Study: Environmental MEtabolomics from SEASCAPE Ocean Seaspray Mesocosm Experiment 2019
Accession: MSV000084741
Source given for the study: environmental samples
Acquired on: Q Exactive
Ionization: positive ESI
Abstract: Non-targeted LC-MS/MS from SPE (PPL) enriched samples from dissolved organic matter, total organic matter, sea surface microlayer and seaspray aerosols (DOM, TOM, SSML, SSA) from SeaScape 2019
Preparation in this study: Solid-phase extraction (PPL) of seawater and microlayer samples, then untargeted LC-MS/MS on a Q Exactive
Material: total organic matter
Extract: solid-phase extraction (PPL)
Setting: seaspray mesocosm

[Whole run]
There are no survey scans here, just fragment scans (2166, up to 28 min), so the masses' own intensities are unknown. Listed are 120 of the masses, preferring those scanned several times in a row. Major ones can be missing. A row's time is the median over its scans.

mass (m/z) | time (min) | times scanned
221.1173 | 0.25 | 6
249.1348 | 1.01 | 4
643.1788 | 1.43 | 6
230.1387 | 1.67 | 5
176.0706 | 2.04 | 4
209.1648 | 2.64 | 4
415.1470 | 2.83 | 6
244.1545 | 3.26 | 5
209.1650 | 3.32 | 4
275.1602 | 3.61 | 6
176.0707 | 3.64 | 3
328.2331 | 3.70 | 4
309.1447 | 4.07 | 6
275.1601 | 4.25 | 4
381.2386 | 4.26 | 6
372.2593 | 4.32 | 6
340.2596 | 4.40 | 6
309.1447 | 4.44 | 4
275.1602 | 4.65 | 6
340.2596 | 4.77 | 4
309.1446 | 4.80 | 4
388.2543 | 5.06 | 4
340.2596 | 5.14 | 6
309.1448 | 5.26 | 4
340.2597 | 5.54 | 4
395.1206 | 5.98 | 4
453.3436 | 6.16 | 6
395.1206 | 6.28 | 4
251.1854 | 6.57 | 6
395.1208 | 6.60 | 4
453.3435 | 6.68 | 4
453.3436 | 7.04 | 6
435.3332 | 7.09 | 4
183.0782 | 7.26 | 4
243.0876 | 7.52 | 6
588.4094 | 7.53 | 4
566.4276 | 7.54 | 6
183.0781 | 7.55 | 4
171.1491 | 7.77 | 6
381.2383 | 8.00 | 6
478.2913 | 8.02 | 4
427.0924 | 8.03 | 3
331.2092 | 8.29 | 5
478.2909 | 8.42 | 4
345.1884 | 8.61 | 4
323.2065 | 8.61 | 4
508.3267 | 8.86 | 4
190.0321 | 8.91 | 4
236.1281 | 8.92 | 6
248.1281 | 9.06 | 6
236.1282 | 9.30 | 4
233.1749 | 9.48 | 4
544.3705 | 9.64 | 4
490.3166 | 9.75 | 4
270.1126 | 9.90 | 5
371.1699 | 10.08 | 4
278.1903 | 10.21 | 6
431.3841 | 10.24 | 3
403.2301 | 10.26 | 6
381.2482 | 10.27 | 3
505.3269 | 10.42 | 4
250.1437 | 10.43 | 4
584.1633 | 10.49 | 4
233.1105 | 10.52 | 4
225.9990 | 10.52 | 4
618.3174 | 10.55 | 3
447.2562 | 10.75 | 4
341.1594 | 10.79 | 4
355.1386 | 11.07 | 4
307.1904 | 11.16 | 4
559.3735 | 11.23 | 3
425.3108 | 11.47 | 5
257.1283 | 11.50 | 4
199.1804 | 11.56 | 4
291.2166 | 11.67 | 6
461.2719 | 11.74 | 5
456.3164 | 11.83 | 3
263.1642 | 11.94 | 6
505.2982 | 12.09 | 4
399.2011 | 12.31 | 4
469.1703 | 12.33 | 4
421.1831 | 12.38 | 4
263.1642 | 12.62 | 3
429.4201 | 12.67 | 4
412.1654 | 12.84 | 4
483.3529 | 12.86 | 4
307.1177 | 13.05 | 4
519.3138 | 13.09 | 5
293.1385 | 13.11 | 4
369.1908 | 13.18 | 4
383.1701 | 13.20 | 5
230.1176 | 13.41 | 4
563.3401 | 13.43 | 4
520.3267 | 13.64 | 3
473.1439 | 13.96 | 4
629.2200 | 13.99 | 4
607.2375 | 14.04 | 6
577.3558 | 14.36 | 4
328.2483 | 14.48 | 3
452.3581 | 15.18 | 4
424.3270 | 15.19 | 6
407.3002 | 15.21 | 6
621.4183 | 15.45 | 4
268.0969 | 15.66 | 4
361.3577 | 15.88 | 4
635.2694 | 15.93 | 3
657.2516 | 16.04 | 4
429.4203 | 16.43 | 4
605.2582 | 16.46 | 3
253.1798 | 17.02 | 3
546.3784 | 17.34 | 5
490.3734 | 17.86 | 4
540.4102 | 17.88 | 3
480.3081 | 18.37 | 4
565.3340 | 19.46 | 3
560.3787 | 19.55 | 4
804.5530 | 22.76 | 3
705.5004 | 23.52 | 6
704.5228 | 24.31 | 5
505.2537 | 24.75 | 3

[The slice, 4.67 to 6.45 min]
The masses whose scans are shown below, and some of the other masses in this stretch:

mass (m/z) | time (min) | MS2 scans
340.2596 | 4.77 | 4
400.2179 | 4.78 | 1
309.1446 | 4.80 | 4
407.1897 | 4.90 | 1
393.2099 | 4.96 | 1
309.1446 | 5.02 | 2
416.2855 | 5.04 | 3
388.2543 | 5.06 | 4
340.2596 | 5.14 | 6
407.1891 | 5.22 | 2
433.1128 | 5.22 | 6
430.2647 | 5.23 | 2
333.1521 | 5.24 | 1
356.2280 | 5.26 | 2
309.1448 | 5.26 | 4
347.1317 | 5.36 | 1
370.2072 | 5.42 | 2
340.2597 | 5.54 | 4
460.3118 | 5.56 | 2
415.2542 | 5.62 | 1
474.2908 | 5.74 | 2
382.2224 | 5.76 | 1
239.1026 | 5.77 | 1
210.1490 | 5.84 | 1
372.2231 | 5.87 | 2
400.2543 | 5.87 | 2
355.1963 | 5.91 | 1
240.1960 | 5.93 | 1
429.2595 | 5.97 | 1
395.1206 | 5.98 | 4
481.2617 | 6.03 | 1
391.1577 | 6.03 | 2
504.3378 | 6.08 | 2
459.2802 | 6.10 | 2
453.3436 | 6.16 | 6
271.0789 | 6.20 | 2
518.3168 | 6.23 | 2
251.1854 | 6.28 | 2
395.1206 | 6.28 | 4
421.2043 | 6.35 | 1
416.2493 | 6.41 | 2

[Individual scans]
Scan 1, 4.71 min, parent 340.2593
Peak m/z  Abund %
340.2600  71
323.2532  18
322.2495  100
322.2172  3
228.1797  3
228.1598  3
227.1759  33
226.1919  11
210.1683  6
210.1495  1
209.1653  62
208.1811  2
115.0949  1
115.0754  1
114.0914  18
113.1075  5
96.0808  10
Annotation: [M+H]+ of C18H33N3O3, probably O=C1CCCCCNC(=O)CCCCCNC(=O)CCCCCN1. Likely class: Lactams.
Structure candidates for C18H33N3O3 [M+H]+, most likely first: O=C1CCCCCNC(=O)CCCCCNC(=O)CCCCCN1, p=0.75; something else, p=0.25
Peak assignments: 96.0808: C6H10N+; 113.1075: C6H13N2+; 114.0914: C6H12NO+; 209.1653: C12H21N2O+; 226.1919: C12H24N3O+; 227.1759: C12H23N2O2+; 322.2495: C18H32N3O2+ loss of H2O; 340.2600: precursor

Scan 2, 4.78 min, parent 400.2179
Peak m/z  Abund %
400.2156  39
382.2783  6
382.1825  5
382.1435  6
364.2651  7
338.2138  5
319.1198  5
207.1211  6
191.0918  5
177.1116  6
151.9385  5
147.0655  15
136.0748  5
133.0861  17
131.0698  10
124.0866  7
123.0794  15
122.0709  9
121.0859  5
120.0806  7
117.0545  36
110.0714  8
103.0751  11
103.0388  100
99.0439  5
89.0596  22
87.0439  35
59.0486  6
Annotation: Best ion formula, uncertain: C16H34NO10+. Likely class: Carboxylic acids and derivatives.
Structure candidates for C16H30O10 [M+NH4]+, most likely first: COC(=O)CCOCCOCCOCCOCCOCCOCC(=O)O, p=0.22; COC(=O)COCCOCCOCCOCCOCCOCC(=O)OC, p=0.06; O=C(O)CCOCCOCCOCCOCCOCCOCCC(=O)O, p=0.05; something else, p=0.67
Peak assignments: 59.0486: C3H7O+; 87.0439: C4H7O2+; 89.0596: C4H9O2+; 99.0439: C5H7O2+; 103.0388: C4H7O3+; 103.0751: C5H11O2+; 117.0545: C5H9O3+; 121.0859: C5H13O3+; 131.0698: C6H11O3+; 133.0861: C6H13O3+; 147.0655: C6H11O4+; 177.1116: C8H17O4+; 191.0918: C8H15O5+; 400.2156: precursor

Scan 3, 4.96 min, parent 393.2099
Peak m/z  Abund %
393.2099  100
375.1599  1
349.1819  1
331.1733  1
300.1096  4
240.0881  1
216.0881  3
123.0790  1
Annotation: Best ion formula, uncertain: C16H34NaO9+. This scan alone may not settle the call.

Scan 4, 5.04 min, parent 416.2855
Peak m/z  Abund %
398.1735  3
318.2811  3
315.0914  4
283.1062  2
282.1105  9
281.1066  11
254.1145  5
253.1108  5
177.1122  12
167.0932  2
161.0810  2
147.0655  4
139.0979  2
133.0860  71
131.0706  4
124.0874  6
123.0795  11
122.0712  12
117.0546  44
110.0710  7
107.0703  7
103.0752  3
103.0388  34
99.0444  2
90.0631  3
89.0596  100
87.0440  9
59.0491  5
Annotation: C18H42NO9+; most likely C18H38O9 as [M+NH4]+. No structure assigned.
Structure candidates for C18H38O9 [M+NH4]+, most likely first: OCCOCCOCCOCCCCOCCOCCOCCOCCO, p=0.07; OCCOCCOCCOCCCOCCCOCCOCCOCCO, p=0.03; something else, p=0.90
Peak assignments: 59.0491: C3H7O+; 87.0440: C4H7O2+; 89.0596: C4H9O2+; 103.0388: C4H7O3+; 107.0703: C4H11O3+; 117.0546: C5H9O3+; 123.0795: C8H11O+; 133.0860: C6H13O3+; 177.1122: C8H17O4+

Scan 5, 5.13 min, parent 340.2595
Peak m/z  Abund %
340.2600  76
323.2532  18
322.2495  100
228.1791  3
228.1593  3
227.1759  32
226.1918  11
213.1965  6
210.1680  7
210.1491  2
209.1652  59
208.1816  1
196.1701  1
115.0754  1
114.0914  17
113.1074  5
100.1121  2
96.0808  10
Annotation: [M+H]+ of C18H33N3O3, probably O=C1CCCCCNC(=O)CCCCCNC(=O)CCCCCN1. Likely class: Lactams.
Structure candidates for C18H33N3O3 [M+H]+, most likely first: O=C1CCCCCNC(=O)CCCCCNC(=O)CCCCCN1, p=0.75; something else, p=0.25
Peak assignments: 96.0808: C6H10N+; 113.1074: C6H13N2+; 114.0914: C6H12NO+; 209.1652: C12H21N2O+; 213.1965: C12H25N2O+; 226.1918: C12H24N3O+; 227.1759: C12H23N2O2+; 322.2495: C18H32N3O2+ loss of H2O; 340.2600: precursor

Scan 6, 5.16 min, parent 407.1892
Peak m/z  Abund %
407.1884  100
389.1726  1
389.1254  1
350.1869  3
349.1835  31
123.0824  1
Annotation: Best ion formula, uncertain: C16H32NaO10+. This scan alone may not settle the call.
Peak assignments: 349.1835: C14H30NaO8+ loss of C2H2O2; 407.1884: precursor

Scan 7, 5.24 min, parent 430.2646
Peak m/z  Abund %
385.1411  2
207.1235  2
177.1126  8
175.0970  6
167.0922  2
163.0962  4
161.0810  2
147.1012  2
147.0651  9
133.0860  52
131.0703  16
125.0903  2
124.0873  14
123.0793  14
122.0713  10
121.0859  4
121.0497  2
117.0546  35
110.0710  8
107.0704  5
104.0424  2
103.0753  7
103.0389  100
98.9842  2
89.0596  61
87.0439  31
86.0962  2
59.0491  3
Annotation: [M+NH4]+ of C18H36O10; best candidate, uncertain: CCOC(=O)COCCOCCOCCOCCOCCOCCOCCO. Likely class: Carboxylic acids and derivatives.
Structure candidates for C18H36O10 [M+NH4]+, most likely first: CCOC(=O)COCCOCCOCCOCCOCCOCCOCCO, p=0.67; COC(=O)CCOCCOCCOCCOCCOCCOCCOCCO, p=0.05; something else, p=0.28
Peak assignments: 87.0439: C4H7O2+; 89.0596: C4H9O2+; 103.0389: C4H7O3+; 103.0753: C5H11O2+; 107.0704: C4H11O3+; 117.0546: C5H9O3+; 131.0703: C6H11O3+; 133.0860: C6H13O3+; 147.0651: C6H11O4+; 163.0962: C7H15O4+; 175.0970: C8H15O4+; 177.1126: C8H17O4+

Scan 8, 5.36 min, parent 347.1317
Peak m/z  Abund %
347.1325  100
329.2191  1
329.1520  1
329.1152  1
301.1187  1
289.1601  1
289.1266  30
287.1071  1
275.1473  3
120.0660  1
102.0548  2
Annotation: Best ion formula, uncertain: C13H24NaO9+.
Structure candidates for C13H24O9 [M+Na]+, most likely first: COC(=O)COCCOCCOCCOCCOCC(=O)O, p=0.46; something else, p=0.54
Peak assignments: 275.1473: C11H24NaO6+ loss of C2O3; 289.1266: C11H22NaO7+ loss of C2H2O2; 347.1325: precursor

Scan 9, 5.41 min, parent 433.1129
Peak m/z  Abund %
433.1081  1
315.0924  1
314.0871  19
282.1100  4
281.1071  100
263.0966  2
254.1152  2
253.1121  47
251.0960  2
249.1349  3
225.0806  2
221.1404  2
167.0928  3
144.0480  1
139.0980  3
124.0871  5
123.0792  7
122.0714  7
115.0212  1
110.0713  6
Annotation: Formula candidates: C14H21N6O8S+, score 0.10. Small ions: 124.0871 C6H10N3+, 122.0714 C6H8N3+, 110.0713 C5H8N3+.

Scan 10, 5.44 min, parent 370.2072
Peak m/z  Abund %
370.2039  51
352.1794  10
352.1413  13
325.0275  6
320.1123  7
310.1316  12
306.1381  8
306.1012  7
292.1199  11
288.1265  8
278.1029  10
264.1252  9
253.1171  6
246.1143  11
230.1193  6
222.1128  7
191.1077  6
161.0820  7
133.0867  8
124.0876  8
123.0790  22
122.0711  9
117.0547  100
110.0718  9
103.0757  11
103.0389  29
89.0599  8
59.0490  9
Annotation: Formula candidates: C15H32NO9+, score 0.17. Small ions: 161.0820 C8H9N4+, 122.0711 C6H8N3+, 117.0547 C5H9O3+, 110.0718 C5H8N3+, 103.0757 C5H11O2+, 103.0389 C4H7O3+, 89.0599 C4H9O2+, 59.0490 C3H7O+.

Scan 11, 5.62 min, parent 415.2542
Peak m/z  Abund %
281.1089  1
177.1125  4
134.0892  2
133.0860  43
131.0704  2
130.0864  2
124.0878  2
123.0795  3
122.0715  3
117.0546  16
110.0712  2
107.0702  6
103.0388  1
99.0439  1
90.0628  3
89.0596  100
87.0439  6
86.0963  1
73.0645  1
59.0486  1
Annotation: [M+H]+ of C18H38O10, probably Nonaethylene glycol, OCCOCCOCCOCCOCCOCCOCCOCCOCCO. Likely class: Organooxygen compounds.
Structure candidates for C18H38O10 [M+H]+, most likely first: Nonaethylene glycol, OCCOCCOCCOCCOCCOCCOCCOCCOCCO, p=0.81; something else, p=0.19
Peak assignments: 87.0439: C4H7O2+; 89.0596: C4H9O2+ from *CCOCCO; 107.0702: C4H11O3+ from *OCCOCCO; 117.0546: C5H9O3+; 133.0860: C6H13O3+ from *CCOCCOCCO; 177.1125: C8H17O4+ from *CCOCCOCCOCCO

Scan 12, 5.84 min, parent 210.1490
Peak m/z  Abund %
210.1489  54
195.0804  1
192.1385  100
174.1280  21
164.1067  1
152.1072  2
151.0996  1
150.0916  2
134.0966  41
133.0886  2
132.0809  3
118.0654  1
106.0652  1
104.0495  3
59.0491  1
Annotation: [M+H]+ of C12H19NO2, probably 1-[N-(2-hydroxypropyl)anilino]propan-2-ol, CC(O)CN(CC(C)O)c1ccccc1. Likely class: Organonitrogen compounds.
Structure candidates for C12H19NO2 [M+H]+, most likely first: 1-[N-(2-hydroxypropyl)anilino]propan-2-ol, CC(O)CN(CC(C)O)c1ccccc1, p=0.71; 1-[2-(2-hydroxypropylamino)phenyl]propan-2-ol, CC(O)CNc1ccccc1CC(C)O, p=0.04; something else, p=0.25
Peak assignments: 134.0966: C9H12N+ loss of C3H8O2; 174.1280: C12H16N+ loss of 2 H2O; 192.1385: C12H18NO+ loss of H2O; 210.1489: precursor

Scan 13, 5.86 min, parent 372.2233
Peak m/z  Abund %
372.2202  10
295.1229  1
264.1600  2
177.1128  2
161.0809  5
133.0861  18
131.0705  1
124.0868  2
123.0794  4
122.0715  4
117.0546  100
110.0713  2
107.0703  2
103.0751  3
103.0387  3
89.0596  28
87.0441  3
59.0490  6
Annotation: [M+NH4]+ of C15H30O9, probably COC(=O)COCCOCCOCCOCCOCCOCCO. Likely class: Carboxylic acids and derivatives.
Structure candidates for C15H30O9 [M+NH4]+, most likely first: COC(=O)COCCOCCOCCOCCOCCOCCO, p=0.72; O=C(O)CCOCCOCCOCCOCCOCCOCCO, p=0.05; something else, p=0.23
Peak assignments: 59.0490: C3H7O+; 89.0596: C4H9O2+ from *CCOCCO; 117.0546: C5H9O3+; 133.0861: C6H13O3+ from *CCOCCOCCO; 161.0809: C7H13O4+; 372.2202: precursor

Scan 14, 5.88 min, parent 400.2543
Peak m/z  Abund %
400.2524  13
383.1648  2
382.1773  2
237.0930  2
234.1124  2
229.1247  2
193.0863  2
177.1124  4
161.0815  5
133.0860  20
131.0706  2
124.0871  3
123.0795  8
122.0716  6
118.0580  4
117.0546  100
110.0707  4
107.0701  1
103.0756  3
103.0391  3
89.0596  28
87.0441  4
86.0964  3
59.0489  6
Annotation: C17H38NO9+; most likely C17H34O9 as [M+NH4]+. No structure assigned. Likely class: Carboxylic acids and derivatives.
Structure candidates for C17H34O9 [M+NH4]+, most likely first: CCOCCOCCOCCOCCOCCOCCOCC(=O)OC, p=0.50; CCOC(=O)CCOCCOCCOCCOCCOCCOCCO, p=0.14; something else, p=0.36
Peak assignments: 59.0489: C3H7O+; 89.0596: C4H9O2+; 117.0546: C5H9O3+; 123.0795: C8H11O+; 133.0860: C6H13O3+; 161.0815: C7H13O4+; 400.2524: precursor

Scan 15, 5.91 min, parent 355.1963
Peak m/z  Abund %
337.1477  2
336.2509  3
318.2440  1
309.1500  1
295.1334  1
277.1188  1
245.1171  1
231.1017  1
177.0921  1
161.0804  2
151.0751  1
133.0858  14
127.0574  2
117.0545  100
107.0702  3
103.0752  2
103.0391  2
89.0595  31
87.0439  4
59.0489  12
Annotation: Appears at about the same time as scan 13, and the two masses fit one molecule, C15H30O9, as [M+NH4]+ there and [M+H]+ here. [M+H]+ of C15H30O9; best candidate, uncertain: COC(=O)COCCOCCOCCOCCOCCOCCO. Likely class: Carboxylic acids and derivatives.
Structure candidates for C15H30O9 [M+H]+, most likely first: COC(=O)COCCOCCOCCOCCOCCOCCO, p=0.62; something else, p=0.38
Peak assignments: 59.0489: C3H7O+; 89.0595: C4H9O2+; 117.0545: C5H9O3+; 133.0858: C6H13O3+

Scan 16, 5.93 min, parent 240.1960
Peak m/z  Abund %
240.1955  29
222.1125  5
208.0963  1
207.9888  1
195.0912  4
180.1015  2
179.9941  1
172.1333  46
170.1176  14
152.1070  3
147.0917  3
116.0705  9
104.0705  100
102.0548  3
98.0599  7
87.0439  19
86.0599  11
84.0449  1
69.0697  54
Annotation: C14H26NO2+; most likely C14H25NO2 as [M+H]+. No structure assigned.
Structure candidates for C14H25NO2 [M+H]+, most likely first: CC(C)=CCN(CC=C(C)C)CCCC(=O)O (in silico), p=0.11; something else, p=0.89
Peak assignments: 69.0697: C5H9+; 86.0599: C4H8NO+; 87.0439: C4H7O2+; 98.0599: C5H8NO+; 104.0705: C4H10NO2+; 116.0705: C5H10NO2+; 170.1176: C9H16NO2+ loss of C5H10; 172.1333: C9H18NO2+ loss of C5H8; 240.1955: precursor

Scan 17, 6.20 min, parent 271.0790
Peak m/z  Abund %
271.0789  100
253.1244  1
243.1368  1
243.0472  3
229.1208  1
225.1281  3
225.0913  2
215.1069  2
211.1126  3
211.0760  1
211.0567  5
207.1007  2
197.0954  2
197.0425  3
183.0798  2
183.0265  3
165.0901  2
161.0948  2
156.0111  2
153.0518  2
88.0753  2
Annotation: C10H16NaO7+; most likely C10H16O7 as [M+Na]+. No structure assigned.

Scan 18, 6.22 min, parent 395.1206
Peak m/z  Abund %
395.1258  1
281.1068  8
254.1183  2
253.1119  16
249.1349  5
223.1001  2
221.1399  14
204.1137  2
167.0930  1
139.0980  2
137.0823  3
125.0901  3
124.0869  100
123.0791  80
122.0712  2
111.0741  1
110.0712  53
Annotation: Formula candidates: C17H23N4O3S2+, score 0.48. Small ions: 124.0869 C6H10N3+, 110.0712 C5H8N3+. Commonly read as 110.0712 (histidine immonium), though other structures fit.

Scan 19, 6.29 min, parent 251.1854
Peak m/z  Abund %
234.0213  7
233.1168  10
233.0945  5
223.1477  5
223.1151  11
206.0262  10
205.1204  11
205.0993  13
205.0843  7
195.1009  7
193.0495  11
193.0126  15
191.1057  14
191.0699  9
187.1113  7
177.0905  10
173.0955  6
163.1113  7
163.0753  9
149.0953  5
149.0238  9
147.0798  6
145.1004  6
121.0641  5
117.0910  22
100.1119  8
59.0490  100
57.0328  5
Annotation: [M+H]+ of C12H26O5; best candidate, uncertain: Tetrapropylene glycol, CC(O)COC(C)COC(C)COC(C)CO. Likely class: Organooxygen compounds.
Structure candidates for C12H26O5 [M+H]+, most likely first: Tetrapropylene glycol, CC(O)COC(C)COC(C)COC(C)CO, p=0.68; something else, p=0.32
Peak assignments: 57.0328: C3H5O+; 59.0490: C3H7O+; 117.0910: C6H13O2+; 121.0641: C8H9O+; 149.0953: C10H13O+; 163.1113: C11H15O+

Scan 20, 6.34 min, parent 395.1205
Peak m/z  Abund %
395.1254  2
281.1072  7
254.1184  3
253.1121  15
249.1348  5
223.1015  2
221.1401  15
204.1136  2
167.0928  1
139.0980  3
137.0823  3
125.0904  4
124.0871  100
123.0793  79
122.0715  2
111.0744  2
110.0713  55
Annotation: Formula candidates: C17H23N4O3S2+, score 0.53. Top candidate: [M+H]+ of C17H22N4O3S2. If C17H23N4O3S2+: fragment formulas: 281.1072 C12H17N4O2S+, 253.1121 C11H17N4OS+, 249.1348 C12H17N4O2+, 124.0871 C6H10N3+, 110.0713 C5H8N3+.

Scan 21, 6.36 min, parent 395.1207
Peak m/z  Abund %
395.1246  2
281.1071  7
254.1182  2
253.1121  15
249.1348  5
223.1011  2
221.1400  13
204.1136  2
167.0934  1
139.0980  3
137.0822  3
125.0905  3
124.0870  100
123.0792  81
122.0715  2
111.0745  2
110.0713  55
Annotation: Formula candidates: C17H23N4O3S2+, score 0.53. Top candidate: [M+H]+ of C17H22N4O3S2. If C17H23N4O3S2+: peaks explained: 281.1071 C12H17N4O2S+, 253.1121 C11H17N4OS+, 249.1348 C12H17N4O2+, 124.0870 C6H10N3+, 110.0713 C5H8N3+.

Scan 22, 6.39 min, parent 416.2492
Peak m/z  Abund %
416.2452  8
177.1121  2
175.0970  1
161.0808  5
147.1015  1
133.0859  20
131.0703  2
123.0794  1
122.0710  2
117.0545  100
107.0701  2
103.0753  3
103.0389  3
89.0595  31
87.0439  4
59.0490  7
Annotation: [M+NH4]+ of C17H34O10, probably COC(=O)COCCOCCOCCOCCOCCOCCOCCO. Likely class: Carboxylic acids and derivatives.
Structure candidates for C17H34O10 [M+NH4]+, most likely first: COC(=O)COCCOCCOCCOCCOCCOCCOCCO, p=0.70; O=C(O)CCOCCOCCOCCOCCOCCOCCOCCO, p=0.04; something else, p=0.26
Peak assignments: 59.0490: C3H7O+; 89.0595: C4H9O2+ from *CCOCCO; 117.0545: C5H9O3+; 133.0859: C6H13O3+ from *CCOCCOCCO; 161.0808: C7H13O4+; 416.2452: precursor

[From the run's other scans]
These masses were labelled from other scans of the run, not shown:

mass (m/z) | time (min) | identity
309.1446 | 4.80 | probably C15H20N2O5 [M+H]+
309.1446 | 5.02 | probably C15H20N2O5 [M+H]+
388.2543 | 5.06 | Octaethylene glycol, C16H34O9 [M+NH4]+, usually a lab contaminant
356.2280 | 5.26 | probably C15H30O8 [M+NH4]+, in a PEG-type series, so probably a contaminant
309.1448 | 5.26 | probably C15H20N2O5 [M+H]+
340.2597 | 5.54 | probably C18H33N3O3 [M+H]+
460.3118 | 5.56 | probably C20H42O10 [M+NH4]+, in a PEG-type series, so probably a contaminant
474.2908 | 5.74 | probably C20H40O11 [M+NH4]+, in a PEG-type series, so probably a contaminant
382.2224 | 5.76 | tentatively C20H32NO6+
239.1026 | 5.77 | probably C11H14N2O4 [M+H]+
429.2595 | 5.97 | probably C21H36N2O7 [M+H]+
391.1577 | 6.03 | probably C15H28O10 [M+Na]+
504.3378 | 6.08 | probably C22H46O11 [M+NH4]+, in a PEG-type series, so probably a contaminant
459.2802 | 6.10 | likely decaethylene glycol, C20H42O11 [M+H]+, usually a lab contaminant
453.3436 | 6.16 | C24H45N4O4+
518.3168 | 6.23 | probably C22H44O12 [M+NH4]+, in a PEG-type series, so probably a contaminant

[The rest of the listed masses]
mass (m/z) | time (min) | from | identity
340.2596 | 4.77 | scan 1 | likely O=C1CCCCCNC(=O)CCCCCNC(=O)CCCCCN1, C18H33N3O3 [M+H]+, usually a lab contaminant
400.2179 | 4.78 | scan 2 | tentatively C16H34NO10+
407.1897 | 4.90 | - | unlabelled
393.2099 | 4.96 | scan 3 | tentatively C16H34NaO9+
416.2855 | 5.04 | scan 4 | probably C18H38O9 [M+NH4]+, in a PEG-type series, so probably a contaminant
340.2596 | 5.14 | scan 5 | likely O=C1CCCCCNC(=O)CCCCCNC(=O)CCCCCN1, C18H33N3O3 [M+H]+, usually a lab contaminant
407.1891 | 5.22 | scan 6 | tentatively C16H32NaO10+
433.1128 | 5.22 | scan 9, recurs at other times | unlabelled (perhaps background, or a peak's tail)
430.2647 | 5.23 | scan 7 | tentatively CCOC(=O)COCCOCCOCCOCCOCCOCCOCCO, C18H36O10 [M+NH4]+, usually a lab contaminant
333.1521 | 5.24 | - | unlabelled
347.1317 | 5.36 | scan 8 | tentatively C13H24NaO9+
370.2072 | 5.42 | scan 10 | unlabelled
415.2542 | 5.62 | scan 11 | likely Nonaethylene glycol, C18H38O10 [M+H]+, usually a lab contaminant
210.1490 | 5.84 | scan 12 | likely 1-[N-(2-hydroxypropyl)anilino]propan-2-ol, C12H19NO2 [M+H]+, usually a lab contaminant
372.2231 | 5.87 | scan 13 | likely COC(=O)COCCOCCOCCOCCOCCOCCO, C15H30O9 [M+NH4]+, usually a lab contaminant
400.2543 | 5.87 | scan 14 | probably C17H34O9 [M+NH4]+, in a PEG-type series, so probably a contaminant
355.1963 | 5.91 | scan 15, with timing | probably [M+H]+ of the molecule that gives 372.2231 (likely COC(=O)COCCOCCOCCOCCOCCOCCO), usually a lab contaminant
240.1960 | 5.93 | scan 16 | probably C14H25NO2 [M+H]+
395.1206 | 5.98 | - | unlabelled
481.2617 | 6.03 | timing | probably [M+Na]+ of the molecule that gives 459.2802 (likely decaethylene glycol), usually a lab contaminant
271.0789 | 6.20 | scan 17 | probably C10H16O7 [M+Na]+
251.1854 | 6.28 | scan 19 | tentatively Tetrapropylene glycol, C12H26O5 [M+H]+, usually a lab contaminant
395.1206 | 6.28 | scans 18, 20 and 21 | unlabelled
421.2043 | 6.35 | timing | probably [M+Na]+ of the molecule that gives 416.2493 (likely COC(=O)COCCOCCOCCOCCOCCOCCOCCO), usually a lab contaminant
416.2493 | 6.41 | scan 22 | likely COC(=O)COCCOCCOCCOCCOCCOCCOCCO, C17H34O10 [M+NH4]+, usually a lab contaminant

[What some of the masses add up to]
- At 5.87 min, 2 masses probably come from one molecule, likely COC(=O)COCCOCCOCCOCCOCCOCCO (C15H30O9), usually a lab contaminant: 372.2231 [M+NH4]+ and 355.1963 [M+H]+.
- At 6.10 min, 2 masses probably come from one molecule, likely decaethylene glycol (C20H42O11), usually a lab contaminant: 459.2802 [M+H]+ and 481.2617 [M+Na]+.
- At 6.41 min, 2 masses probably come from one molecule, likely COC(=O)COCCOCCOCCOCCOCCOCCOCCO (C17H34O10), usually a lab contaminant: 416.2493 [M+NH4]+ and 421.2043 [M+Na]+.